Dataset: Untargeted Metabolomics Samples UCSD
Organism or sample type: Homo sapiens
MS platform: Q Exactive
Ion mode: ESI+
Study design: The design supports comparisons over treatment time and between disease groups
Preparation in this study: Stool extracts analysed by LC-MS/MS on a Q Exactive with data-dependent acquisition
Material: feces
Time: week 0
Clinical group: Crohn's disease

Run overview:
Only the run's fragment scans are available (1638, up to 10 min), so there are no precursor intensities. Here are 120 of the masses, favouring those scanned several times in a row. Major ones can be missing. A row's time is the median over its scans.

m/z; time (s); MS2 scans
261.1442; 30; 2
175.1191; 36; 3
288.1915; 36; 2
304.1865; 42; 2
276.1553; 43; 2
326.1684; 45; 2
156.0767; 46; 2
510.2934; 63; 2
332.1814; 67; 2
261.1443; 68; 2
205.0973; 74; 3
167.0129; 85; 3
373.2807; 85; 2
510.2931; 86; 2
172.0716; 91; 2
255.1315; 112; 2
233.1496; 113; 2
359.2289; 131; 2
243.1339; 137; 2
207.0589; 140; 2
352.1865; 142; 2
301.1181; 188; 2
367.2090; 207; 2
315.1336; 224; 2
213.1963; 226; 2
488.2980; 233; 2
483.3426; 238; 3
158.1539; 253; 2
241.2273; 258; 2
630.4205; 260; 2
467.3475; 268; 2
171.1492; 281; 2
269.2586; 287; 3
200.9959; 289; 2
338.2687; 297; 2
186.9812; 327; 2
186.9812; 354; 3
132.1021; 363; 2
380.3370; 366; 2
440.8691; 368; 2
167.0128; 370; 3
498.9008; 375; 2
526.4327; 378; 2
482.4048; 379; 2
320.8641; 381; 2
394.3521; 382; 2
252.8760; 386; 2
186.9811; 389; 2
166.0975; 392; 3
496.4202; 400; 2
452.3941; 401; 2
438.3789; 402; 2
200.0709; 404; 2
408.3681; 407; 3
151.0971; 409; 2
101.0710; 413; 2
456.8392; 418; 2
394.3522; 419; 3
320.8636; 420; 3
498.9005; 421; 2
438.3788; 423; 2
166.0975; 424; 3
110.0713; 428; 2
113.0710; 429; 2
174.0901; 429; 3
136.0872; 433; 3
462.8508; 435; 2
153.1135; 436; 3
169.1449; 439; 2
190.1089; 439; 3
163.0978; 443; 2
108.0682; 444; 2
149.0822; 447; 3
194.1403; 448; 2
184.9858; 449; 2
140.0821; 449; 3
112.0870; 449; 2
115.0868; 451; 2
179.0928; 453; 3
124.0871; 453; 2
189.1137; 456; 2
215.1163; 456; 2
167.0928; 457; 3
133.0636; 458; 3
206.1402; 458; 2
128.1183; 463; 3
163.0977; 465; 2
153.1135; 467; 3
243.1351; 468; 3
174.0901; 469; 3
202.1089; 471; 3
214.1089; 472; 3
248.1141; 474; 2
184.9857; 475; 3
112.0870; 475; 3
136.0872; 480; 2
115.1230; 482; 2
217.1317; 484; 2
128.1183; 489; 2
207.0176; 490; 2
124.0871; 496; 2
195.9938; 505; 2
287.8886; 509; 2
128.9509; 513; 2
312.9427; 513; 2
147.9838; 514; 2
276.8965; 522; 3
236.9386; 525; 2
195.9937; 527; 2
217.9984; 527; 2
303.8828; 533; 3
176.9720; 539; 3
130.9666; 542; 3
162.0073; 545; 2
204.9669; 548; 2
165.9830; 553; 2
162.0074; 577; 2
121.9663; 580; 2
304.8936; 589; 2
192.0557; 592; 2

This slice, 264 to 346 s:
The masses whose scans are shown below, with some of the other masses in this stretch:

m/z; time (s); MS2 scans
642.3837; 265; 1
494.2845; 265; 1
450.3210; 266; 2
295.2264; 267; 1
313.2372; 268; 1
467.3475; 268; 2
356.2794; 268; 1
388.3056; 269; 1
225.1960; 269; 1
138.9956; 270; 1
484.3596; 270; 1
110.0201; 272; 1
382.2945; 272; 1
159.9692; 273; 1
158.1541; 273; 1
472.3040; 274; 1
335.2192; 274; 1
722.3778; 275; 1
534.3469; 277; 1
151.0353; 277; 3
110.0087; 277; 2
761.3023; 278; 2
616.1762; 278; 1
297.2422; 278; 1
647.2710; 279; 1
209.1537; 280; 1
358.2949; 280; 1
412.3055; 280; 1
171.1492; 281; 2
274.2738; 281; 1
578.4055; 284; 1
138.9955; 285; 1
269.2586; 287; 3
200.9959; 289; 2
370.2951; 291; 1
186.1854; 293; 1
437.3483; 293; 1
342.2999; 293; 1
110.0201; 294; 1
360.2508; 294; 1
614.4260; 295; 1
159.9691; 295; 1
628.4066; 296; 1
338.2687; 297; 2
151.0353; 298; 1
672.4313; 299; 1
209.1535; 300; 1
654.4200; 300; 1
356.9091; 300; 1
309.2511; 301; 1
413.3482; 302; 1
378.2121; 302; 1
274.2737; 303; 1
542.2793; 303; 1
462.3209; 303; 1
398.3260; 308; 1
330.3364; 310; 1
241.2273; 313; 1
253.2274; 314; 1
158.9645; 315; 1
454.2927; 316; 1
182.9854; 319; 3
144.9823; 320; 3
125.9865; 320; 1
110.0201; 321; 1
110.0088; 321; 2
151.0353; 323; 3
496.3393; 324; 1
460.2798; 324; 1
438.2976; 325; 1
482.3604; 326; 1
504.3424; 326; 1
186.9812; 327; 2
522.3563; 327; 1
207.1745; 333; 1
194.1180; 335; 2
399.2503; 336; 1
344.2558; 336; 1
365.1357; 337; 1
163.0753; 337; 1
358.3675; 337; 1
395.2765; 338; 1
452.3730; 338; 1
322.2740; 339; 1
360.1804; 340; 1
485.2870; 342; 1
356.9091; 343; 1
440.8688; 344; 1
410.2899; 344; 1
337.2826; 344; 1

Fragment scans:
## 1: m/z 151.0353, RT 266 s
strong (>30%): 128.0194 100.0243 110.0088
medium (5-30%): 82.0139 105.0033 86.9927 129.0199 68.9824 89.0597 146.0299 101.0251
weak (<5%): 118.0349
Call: Reads as magnesium adduct ion (MgC5H7N2O2+). Confidence 0.79.

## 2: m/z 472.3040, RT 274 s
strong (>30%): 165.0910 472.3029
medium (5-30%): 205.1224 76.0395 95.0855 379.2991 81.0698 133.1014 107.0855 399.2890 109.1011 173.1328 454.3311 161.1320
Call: Fragments with one fitting formula: 173.1328 C13H17+, 165.0910 C10H13O2+, 133.1014 C10H13+, 109.1011 C8H13+, 107.0855 C8H11+, 95.0855 C7H11+, 81.0698 C6H9+, 76.0395 C2H6NO2+.

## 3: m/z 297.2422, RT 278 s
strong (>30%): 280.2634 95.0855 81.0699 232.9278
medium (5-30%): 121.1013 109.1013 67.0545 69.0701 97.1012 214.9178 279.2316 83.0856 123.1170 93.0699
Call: The ion is C18H33O3+. Confidence 1.00.
Fragment ions:
  279.2316: C18H31O2+ (H2O lost)
  123.1170: C9H15+
  121.1013: C9H13+
  109.1013: C8H13+
  97.1012: C7H13+
  95.0855: C7H11+
  93.0699: C7H9+
  83.0856: C6H11+
  81.0699: C6H9+
  69.0701: C5H9+
  67.0545: C5H7+

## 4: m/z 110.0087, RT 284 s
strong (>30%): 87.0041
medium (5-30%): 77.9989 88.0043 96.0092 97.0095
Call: Reads as magnesium adduct ion (MgC3H4NO2+). Confidence 0.94.

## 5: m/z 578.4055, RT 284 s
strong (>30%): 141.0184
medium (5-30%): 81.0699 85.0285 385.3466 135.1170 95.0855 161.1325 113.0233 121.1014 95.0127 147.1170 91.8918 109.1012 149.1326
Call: Ion C33H56NO7+, likely [M+NH4]+ of C33H52O7; structure open. Confidence 0.76.
Candidates for C33H52O7 [M+NH4]+, with the chance of each:
  Vitamin D3 glucosiduronate, C=C1CCC(OC2OC(C(=O)O)C(O)C(O)C2O)CC1=CC=C1CCCC2(C)C1CCC2C(C)CCCC(C)C: 32%
  CC(CCCC(C)C1CCC2C3=CC=C4CCCCC4(C)C3CCC21C)COC1OC(C(=O)O)C(O)C(O)C1O (in silico): 3%
  other: 65%
Fragment ions:
  385.3466: C27H45O+
  161.1325: C12H17+
  149.1326: C11H17+
  147.1170: C11H15+
  141.0184: C6H5O4+
  135.1170: C10H15+
  121.1014: C9H13+
  113.0233: C5H5O3+
  109.1012: C8H13+
  95.0855: C7H11+
  95.0127: C5H3O2+
  85.0285: C4H5O2+
  81.0699: C6H9+

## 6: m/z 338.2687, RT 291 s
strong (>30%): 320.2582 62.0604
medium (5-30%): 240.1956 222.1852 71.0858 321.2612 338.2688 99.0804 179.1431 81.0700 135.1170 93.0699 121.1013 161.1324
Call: Probably NAE 18:3;O, C20H35NO3, as [M+H]+. Confidence 0.82.
Fragment ions:
  338.2688: C20H36NO3+ (precursor)
  320.2582: C20H34NO2+ (H2O lost)
  240.1956: C14H26NO2+ (C6H10O lost)
  222.1852: C14H24NO+
  179.1431: C12H19O+
  161.1324: C12H17+
  135.1170: C10H15+
  121.1013: C9H13+
  99.0804: C6H11O+
  93.0699: C7H9+
  81.0700: C6H9+
  71.0858: C5H11+
  62.0604: C2H8NO+

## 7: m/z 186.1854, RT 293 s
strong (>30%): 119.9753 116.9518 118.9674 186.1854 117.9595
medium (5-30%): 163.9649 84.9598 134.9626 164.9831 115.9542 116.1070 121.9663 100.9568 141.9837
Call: Ion C11H24NO+, likely [M+H]+ of C11H23NO; structure open. Some main peaks are unassigned, so the spectrum may be mixed.

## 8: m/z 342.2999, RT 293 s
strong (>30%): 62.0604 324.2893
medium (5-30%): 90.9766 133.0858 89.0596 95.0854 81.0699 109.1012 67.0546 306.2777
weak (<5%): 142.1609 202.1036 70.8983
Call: Ion C20H40NO3+, likely [M+H]+ of C20H39NO3; structure open. Confidence 0.93.
Fragment ions:
  324.2893: C20H38NO2+ (H2O lost)
  109.1012: C8H13+
  95.0854: C7H11+
  81.0699: C6H9+
  67.0546: C5H7+
  62.0604: C2H8NO+

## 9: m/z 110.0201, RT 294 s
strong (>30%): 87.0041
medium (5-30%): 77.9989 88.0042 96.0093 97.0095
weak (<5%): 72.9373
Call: Likely inorganic or metal-containing ion. Confidence 0.91.

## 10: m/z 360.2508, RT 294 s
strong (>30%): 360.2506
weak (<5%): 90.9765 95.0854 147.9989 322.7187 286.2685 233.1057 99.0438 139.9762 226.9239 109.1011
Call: Elutes with scan 6, and together they fit one molecule, C20H35NO3, as [M+H]+ there and [M+Na]+ here. That would make the ion C20H35NNaO3+.

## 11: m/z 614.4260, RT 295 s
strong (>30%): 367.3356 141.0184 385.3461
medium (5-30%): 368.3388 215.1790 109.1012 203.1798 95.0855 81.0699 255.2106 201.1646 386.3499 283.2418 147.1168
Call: Ion C33H60NO9+, likely [M+NH4]+ of C33H56O9; structure open. Confidence 0.98. Likely class: Steroids and steroid derivatives.
Fragment ions:
  385.3461: C27H45O+
  283.2418: C21H31+
  255.2106: C19H27+
  215.1790: C16H23+
  203.1798: C15H23+
  201.1646: C15H21+
  147.1168: C11H15+
  141.0184: C6H5O4+
  109.1012: C8H13+
  95.0855: C7H11+
  81.0699: C6H9+

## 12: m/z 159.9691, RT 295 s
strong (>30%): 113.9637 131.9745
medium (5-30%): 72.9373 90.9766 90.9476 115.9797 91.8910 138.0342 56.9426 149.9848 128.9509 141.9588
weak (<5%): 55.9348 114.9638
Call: Likely inorganic or metal-containing ion. Confidence 0.80.

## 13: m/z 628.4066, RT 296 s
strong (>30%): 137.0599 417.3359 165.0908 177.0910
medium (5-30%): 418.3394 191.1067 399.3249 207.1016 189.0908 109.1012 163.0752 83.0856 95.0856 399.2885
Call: Fragments with one fitting formula: 137.0599 C8H9O2+, 109.1012 C8H13+, 95.0856 C7H11+, 83.0856 C6H11+.

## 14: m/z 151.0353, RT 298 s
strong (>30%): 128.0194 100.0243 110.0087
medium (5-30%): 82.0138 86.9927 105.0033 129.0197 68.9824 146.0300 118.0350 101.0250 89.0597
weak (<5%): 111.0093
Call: Reads as magnesium adduct ion (MgC5H7N2O2+). Confidence 0.79.

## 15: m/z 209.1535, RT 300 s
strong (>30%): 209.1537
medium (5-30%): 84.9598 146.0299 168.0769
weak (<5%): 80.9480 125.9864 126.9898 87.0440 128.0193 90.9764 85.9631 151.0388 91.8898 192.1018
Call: Tentative composition C13H21O2+. This spectrum alone may not be enough to confirm it.

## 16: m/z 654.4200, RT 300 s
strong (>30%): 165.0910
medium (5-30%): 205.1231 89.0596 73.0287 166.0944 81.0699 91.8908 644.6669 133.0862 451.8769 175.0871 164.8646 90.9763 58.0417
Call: Tentative composition C35H60NO10+. Another ion of the same compound would help confirm this. Confidence 0.82.
Fragment ions:
  205.1231: C13H17O2+
  165.0910: C10H13O2+
  81.0699: C6H9+
  73.0287: C3H5O2+

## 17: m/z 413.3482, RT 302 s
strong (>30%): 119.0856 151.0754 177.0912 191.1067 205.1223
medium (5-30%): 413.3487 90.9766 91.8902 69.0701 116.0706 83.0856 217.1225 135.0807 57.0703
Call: [M+H]+ of C22H44N4O3; probably C16:0 N-Acyl Arginine, CCCCCCCCCCCCCCCC(=O)NC(CCCN=C(N)N)C(=O)O or a near isomer. Confidence 0.72. Likely class: Carboxylic acids and derivatives. This scan alone may not settle the call.
Fragment ions:
  413.3487: C22H45N4O3+ (precursor)
  217.1225: C14H17O2+
  205.1223: C13H17O2+
  191.1067: C12H15O2+
  177.0912: C11H13O2+
  151.0754: C9H11O2+
  135.0807: C9H11O+
  119.0856: C9H11+
  116.0706: C5H10NO2+
  83.0856: C6H11+
  69.0701: C5H9+
  57.0703: C4H9+

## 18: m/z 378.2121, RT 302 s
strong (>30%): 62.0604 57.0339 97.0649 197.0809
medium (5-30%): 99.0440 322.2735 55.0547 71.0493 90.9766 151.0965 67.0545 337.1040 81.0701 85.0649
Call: Tentative composition C17H32NO8+. Confidence 0.58.
Fragment ions:
  197.0809: C10H13O4+
  151.0965: C6H15O4+
  99.0440: C5H7O2+
  97.0649: C6H9O+
  85.0649: C5H9O+
  81.0701: C6H9+
  71.0493: C4H7O+
  67.0545: C5H7+
  57.0339: C3H5O+
  55.0547: C4H7+

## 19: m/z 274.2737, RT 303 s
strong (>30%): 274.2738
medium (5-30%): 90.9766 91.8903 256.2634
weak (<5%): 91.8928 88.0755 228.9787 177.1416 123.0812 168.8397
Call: The ion is C16H36NO2+.

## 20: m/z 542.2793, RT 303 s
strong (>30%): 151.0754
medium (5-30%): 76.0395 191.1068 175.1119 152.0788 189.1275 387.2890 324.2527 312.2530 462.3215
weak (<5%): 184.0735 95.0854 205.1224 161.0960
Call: Tentative composition C27H44NO8S+. Confidence 0.59.
Fragment ions:
  462.3215: C27H44NO5+ (SO3 lost)
  387.2890: C25H39O3+
  324.2527: C19H34NO3+
  312.2530: C18H34NO3+
  205.1224: C13H17O2+
  191.1068: C12H15O2+
  189.1275: C13H17O+
  175.1119: C12H15O+
  161.0960: C11H13O+
  151.0754: C9H11O2+
  95.0854: C7H11+
  76.0395: C2H6NO2+

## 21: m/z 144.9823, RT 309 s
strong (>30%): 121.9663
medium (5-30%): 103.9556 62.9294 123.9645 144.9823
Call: Likely inorganic or metal-containing ion. Confidence 0.80.

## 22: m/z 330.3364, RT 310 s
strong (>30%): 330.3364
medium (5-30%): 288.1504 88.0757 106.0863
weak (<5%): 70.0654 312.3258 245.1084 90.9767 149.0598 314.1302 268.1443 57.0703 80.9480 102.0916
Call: The ion is C20H44NO2+.

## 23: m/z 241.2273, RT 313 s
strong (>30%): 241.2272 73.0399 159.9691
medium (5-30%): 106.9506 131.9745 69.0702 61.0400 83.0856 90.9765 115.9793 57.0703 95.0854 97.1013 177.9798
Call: Tentative composition C14H29N2O+. Confidence 0.79.
Fragment ions:
  241.2272: C14H29N2O+ (precursor)
  97.1013: C7H13+
  95.0854: C7H11+
  83.0856: C6H11+
  73.0399: C2H5N2O+
  69.0702: C5H9+
  57.0703: C4H9+

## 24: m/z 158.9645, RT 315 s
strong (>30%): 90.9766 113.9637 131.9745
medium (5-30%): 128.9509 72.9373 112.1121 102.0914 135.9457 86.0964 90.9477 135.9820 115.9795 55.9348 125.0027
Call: Likely salt cluster ion. Confidence 0.80.

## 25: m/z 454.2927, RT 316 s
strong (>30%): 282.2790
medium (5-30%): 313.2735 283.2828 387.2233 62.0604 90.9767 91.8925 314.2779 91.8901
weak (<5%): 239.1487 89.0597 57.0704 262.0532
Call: Probably LPE 16:0, C21H44NO7P, as [M+H]+. This scan alone may not settle the call. Confidence 0.87.
Fragment ions:
  313.2735: C19H37O3+
  282.2790: C18H36NO+
  89.0597: C4H9O2+
  62.0604: C2H8NO+
  57.0704: C4H9+

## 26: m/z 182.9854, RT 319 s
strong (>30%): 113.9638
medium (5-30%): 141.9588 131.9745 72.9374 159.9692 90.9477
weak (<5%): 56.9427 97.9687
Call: Likely inorganic or metal-containing ion. Confidence 0.80.

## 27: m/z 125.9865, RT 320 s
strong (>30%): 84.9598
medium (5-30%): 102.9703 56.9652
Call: Reads as calcium adduct ion (CaC3H4NO2+). Confidence 0.65.

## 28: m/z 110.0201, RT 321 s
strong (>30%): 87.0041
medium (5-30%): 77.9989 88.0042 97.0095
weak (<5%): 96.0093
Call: Likely inorganic or metal-containing ion. Confidence 0.91.

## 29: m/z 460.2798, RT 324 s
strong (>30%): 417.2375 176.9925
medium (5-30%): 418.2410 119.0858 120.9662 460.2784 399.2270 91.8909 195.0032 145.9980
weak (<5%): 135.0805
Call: A weak lead: LPE O-16:1, C21H44NO6P, [M+Na]+. Confidence 0.53.
Fragment ions:
  460.2784: C21H44NNaO6P+ (precursor)
  417.2375: C19H39NaO6P+ (C2H5N lost)
  399.2270: C19H37NaO5P+ (C2H7NO lost)
  195.0032: C3H9NaO6P+
  176.9925: C3H7NaO5P+
  145.9980: C2H6NNaO3P+
  135.0805: C9H11O+
  119.0858: C9H11+

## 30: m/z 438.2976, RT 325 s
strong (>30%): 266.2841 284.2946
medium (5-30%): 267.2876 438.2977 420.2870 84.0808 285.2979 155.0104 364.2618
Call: Appears at about the same time as scan 29, and together they fit one molecule, C21H44NO6P, as [M+Na]+ there and [M+H]+ here. Tentative: LPE O-16:1 (C21H44NO6P, [M+H]+). Class: ether lysophosphatidylethanolamine.
Fragment ions:
  438.2977: C21H45NO6P+ (precursor)
  420.2870: C21H43NO5P+ (H2O lost)
  364.2618: C18H39NO4P+ (C3H6O2 lost)
  284.2946: C18H38NO+
  266.2841: C18H36N+
  155.0104: C3H8O5P+
  84.0808: C5H10N+

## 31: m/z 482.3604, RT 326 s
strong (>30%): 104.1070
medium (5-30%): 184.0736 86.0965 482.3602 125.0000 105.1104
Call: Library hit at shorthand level: LPC O-16:0 | C24H52NO6P | [M+H]+. (ether lysophosphatidylcholine).
Fragment ions:
  482.3602: C24H53NO6P+ (precursor)
  184.0736: C5H15NO4P+
  125.0000: C2H6O4P+
  104.1070: C5H14NO+
  86.0965: C5H12N+

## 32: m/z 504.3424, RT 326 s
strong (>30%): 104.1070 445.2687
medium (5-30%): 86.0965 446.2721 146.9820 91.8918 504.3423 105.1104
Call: Elutes with scan 31, and together they fit one molecule, C24H52NO6P, as [M+H]+ there and [M+Na]+ here. A weak lead: LPC O-16:0, C24H52NO6P, [M+Na]+. Confidence 0.57.
Fragment ions:
  504.3423: C24H52NNaO6P+ (precursor)
  445.2687: C21H43NaO6P+ (C3H9N lost)
  146.9820: C2H5NaO4P+
  104.1070: C5H14NO+
  86.0965: C5H12N+

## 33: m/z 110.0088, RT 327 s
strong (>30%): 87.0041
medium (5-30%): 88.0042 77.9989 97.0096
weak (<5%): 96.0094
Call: Reads as magnesium adduct ion (MgC3H4NO2+). Confidence 0.94.

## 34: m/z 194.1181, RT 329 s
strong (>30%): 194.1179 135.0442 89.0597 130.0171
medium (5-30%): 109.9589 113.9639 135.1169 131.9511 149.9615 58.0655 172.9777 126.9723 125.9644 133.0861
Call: Tentative composition C11H16NO2+. This spectrum alone may not be enough to confirm it.

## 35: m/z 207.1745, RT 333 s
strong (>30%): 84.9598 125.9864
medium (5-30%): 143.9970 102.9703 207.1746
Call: Tentative composition C14H23O+. Another ion of the same compound would help confirm this. Some main peaks are unassigned, so the spectrum may be mixed.

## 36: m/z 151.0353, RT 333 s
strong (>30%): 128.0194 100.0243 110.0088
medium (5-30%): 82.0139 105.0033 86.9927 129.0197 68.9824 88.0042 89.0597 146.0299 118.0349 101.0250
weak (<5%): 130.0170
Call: Reads as magnesium adduct ion (MgC5H7N2O2+). Confidence 0.79.

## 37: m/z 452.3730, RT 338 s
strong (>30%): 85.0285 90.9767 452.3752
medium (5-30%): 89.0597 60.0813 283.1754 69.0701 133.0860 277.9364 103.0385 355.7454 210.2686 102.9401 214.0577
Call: The ion is C27H50NO4+. Confidence 0.98. Likely class: Fatty Acyls. This scan alone may not settle the call.
Fragment ions:
  452.3752: C27H50NO4+ (precursor)
  103.0385: C4H7O3+
  85.0285: C4H5O2+
  69.0701: C5H9+
  60.0813: C3H10N+

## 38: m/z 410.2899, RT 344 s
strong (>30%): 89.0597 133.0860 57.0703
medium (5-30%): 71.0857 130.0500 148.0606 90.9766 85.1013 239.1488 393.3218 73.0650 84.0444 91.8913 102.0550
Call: Ion C23H40NO5+, likely [M+H]+ of C23H39NO5; structure open. Confidence 0.84. Likely class: Carboxylic acids and derivatives.
Fragment ions:
  148.0606: C5H10NO4+
  130.0500: C5H8NO3+
  102.0550: C4H8NO2+
  85.1013: C6H13+
  84.0444: C4H6NO+
  73.0650: C4H9O+
  71.0857: C5H11+
  57.0703: C4H9+

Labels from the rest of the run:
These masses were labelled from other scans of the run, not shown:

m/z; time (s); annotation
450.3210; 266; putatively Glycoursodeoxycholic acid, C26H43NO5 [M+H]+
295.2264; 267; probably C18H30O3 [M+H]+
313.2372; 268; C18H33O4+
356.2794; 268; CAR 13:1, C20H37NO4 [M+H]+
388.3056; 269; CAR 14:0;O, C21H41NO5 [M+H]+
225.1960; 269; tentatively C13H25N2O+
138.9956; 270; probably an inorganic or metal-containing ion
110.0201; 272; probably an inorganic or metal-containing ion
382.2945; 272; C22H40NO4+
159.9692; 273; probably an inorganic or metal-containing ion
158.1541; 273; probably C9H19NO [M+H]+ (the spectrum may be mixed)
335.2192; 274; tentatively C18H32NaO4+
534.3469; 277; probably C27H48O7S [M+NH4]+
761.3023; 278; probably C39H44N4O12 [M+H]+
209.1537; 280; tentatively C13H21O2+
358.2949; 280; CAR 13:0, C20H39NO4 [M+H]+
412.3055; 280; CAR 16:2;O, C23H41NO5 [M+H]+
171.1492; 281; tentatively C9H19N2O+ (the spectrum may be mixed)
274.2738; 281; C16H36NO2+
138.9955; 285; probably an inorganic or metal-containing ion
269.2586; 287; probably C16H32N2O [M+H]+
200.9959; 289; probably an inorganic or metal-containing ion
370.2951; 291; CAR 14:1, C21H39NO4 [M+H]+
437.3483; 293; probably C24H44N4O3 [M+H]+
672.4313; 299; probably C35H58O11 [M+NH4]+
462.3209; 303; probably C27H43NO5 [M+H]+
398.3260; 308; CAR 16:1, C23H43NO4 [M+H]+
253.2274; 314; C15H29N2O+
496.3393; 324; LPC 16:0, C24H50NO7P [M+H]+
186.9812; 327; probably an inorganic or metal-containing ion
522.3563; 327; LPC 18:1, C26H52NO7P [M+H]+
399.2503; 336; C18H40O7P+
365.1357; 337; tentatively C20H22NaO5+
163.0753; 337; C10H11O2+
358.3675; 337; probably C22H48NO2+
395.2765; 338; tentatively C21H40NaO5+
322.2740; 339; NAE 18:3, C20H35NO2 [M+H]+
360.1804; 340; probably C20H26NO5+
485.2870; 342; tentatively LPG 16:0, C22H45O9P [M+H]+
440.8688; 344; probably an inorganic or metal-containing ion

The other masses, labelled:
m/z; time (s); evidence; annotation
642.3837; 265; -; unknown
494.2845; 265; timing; probably [M+2Na-H]+ of the molecule that gives 450.3210 (putatively Glycoursodeoxycholic acid)
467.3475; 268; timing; probably [M+NH4]+ of the molecule that gives 450.3210 (putatively Glycoursodeoxycholic acid)
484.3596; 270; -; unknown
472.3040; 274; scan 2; unknown
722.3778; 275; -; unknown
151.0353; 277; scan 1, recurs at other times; probably a magnesium adduct ion (perhaps background, or a peak's tail)
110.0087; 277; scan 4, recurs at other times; probably a magnesium adduct ion (perhaps background, or a peak's tail)
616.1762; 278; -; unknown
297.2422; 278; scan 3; C18H33O3+
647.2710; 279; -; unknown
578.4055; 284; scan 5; probably C33H52O7 [M+NH4]+
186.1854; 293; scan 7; probably C11H23NO [M+H]+ (the spectrum may be mixed)
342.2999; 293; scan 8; probably C20H39NO3 [M+H]+
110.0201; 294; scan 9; probably an inorganic or metal-containing ion
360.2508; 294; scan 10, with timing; probably [M+Na]+ of the molecule that gives 338.2687 (likely NAE 18:3;O)
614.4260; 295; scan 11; probably C33H56O9 [M+NH4]+
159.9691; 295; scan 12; probably an inorganic or metal-containing ion
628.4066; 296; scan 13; unknown
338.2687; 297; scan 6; likely NAE 18:3;O, C20H35NO3 [M+H]+
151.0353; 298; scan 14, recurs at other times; probably a magnesium adduct ion (perhaps background, or a peak's tail)
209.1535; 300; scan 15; tentatively C13H21O2+
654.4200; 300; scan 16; tentatively C35H60NO10+
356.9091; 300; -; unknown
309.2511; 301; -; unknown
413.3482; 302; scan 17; likely C16:0 N-Acyl Arginine or an isomer, C22H44N4O3 [M+H]+
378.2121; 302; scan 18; tentatively C17H32NO8+
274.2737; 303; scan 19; probably C16H36NO2+
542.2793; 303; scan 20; tentatively C27H44NO8S+
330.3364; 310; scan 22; probably C20H44NO2+
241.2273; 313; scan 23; tentatively C14H29N2O+
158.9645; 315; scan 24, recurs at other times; probably a salt cluster ion (perhaps background, or a peak's tail)
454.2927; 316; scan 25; likely LPE 16:0, C21H44NO7P [M+H]+
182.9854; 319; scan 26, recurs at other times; probably an inorganic or metal-containing ion (perhaps background, or a peak's tail)
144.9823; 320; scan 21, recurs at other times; probably an inorganic or metal-containing ion (perhaps background, or a peak's tail)
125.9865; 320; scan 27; probably a calcium adduct ion
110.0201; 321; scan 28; probably an inorganic or metal-containing ion
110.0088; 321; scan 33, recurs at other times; probably a magnesium adduct ion (perhaps background, or a peak's tail)
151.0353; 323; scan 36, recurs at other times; probably a magnesium adduct ion (perhaps background, or a peak's tail)
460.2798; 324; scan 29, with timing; probably [M+Na]+ of the molecule that gives 438.2976 (tentatively LPE O-16:1 or an isomer)
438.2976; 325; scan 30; tentatively LPE O-16:1 or an isomer, C21H44NO6P [M+H]+
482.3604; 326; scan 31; putatively LPC O-16:0, C24H52NO6P [M+H]+
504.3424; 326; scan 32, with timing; probably [M+Na]+ of the molecule that gives 482.3604 (putatively LPC O-16:0)
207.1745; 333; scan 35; tentatively C14H23O+ (the spectrum may be mixed)
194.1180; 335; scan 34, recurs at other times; tentatively C11H16NO2+ (perhaps background, or a peak's tail)
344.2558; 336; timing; probably [M+Na]+ of the molecule that gives 322.2740 (NAE 18:3)
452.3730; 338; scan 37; probably C27H50NO4+
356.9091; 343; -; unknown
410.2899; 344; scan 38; probably C23H39NO5 [M+H]+
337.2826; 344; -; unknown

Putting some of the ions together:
- At 266 s, 3 masses probably come from one molecule, putatively Glycoursodeoxycholic acid (C26H43NO5): 450.3210 [M+H]+, 467.3475 [M+NH4]+ and 494.2845 [M+2Na-H]+.
- At 297 s, 2 masses probably come from one molecule, likely NAE 18:3;O (C20H35NO3): 338.2687 [M+H]+ and 360.2508 [M+Na]+.
- At 325 s, 2 masses probably come from one molecule, tentatively LPE O-16:1 or an isomer (C21H44NO6P): 438.2976 [M+H]+ and 460.2798 [M+Na]+.
- At 326 s, 2 masses probably come from one molecule, putatively LPC O-16:0 (C24H52NO6P): 482.3604 [M+H]+ and 504.3424 [M+Na]+.
- At 339 s, 2 masses probably come from one molecule, NAE 18:3 (C20H35NO2): 322.2740 [M+H]+ and 344.2558 [M+Na]+.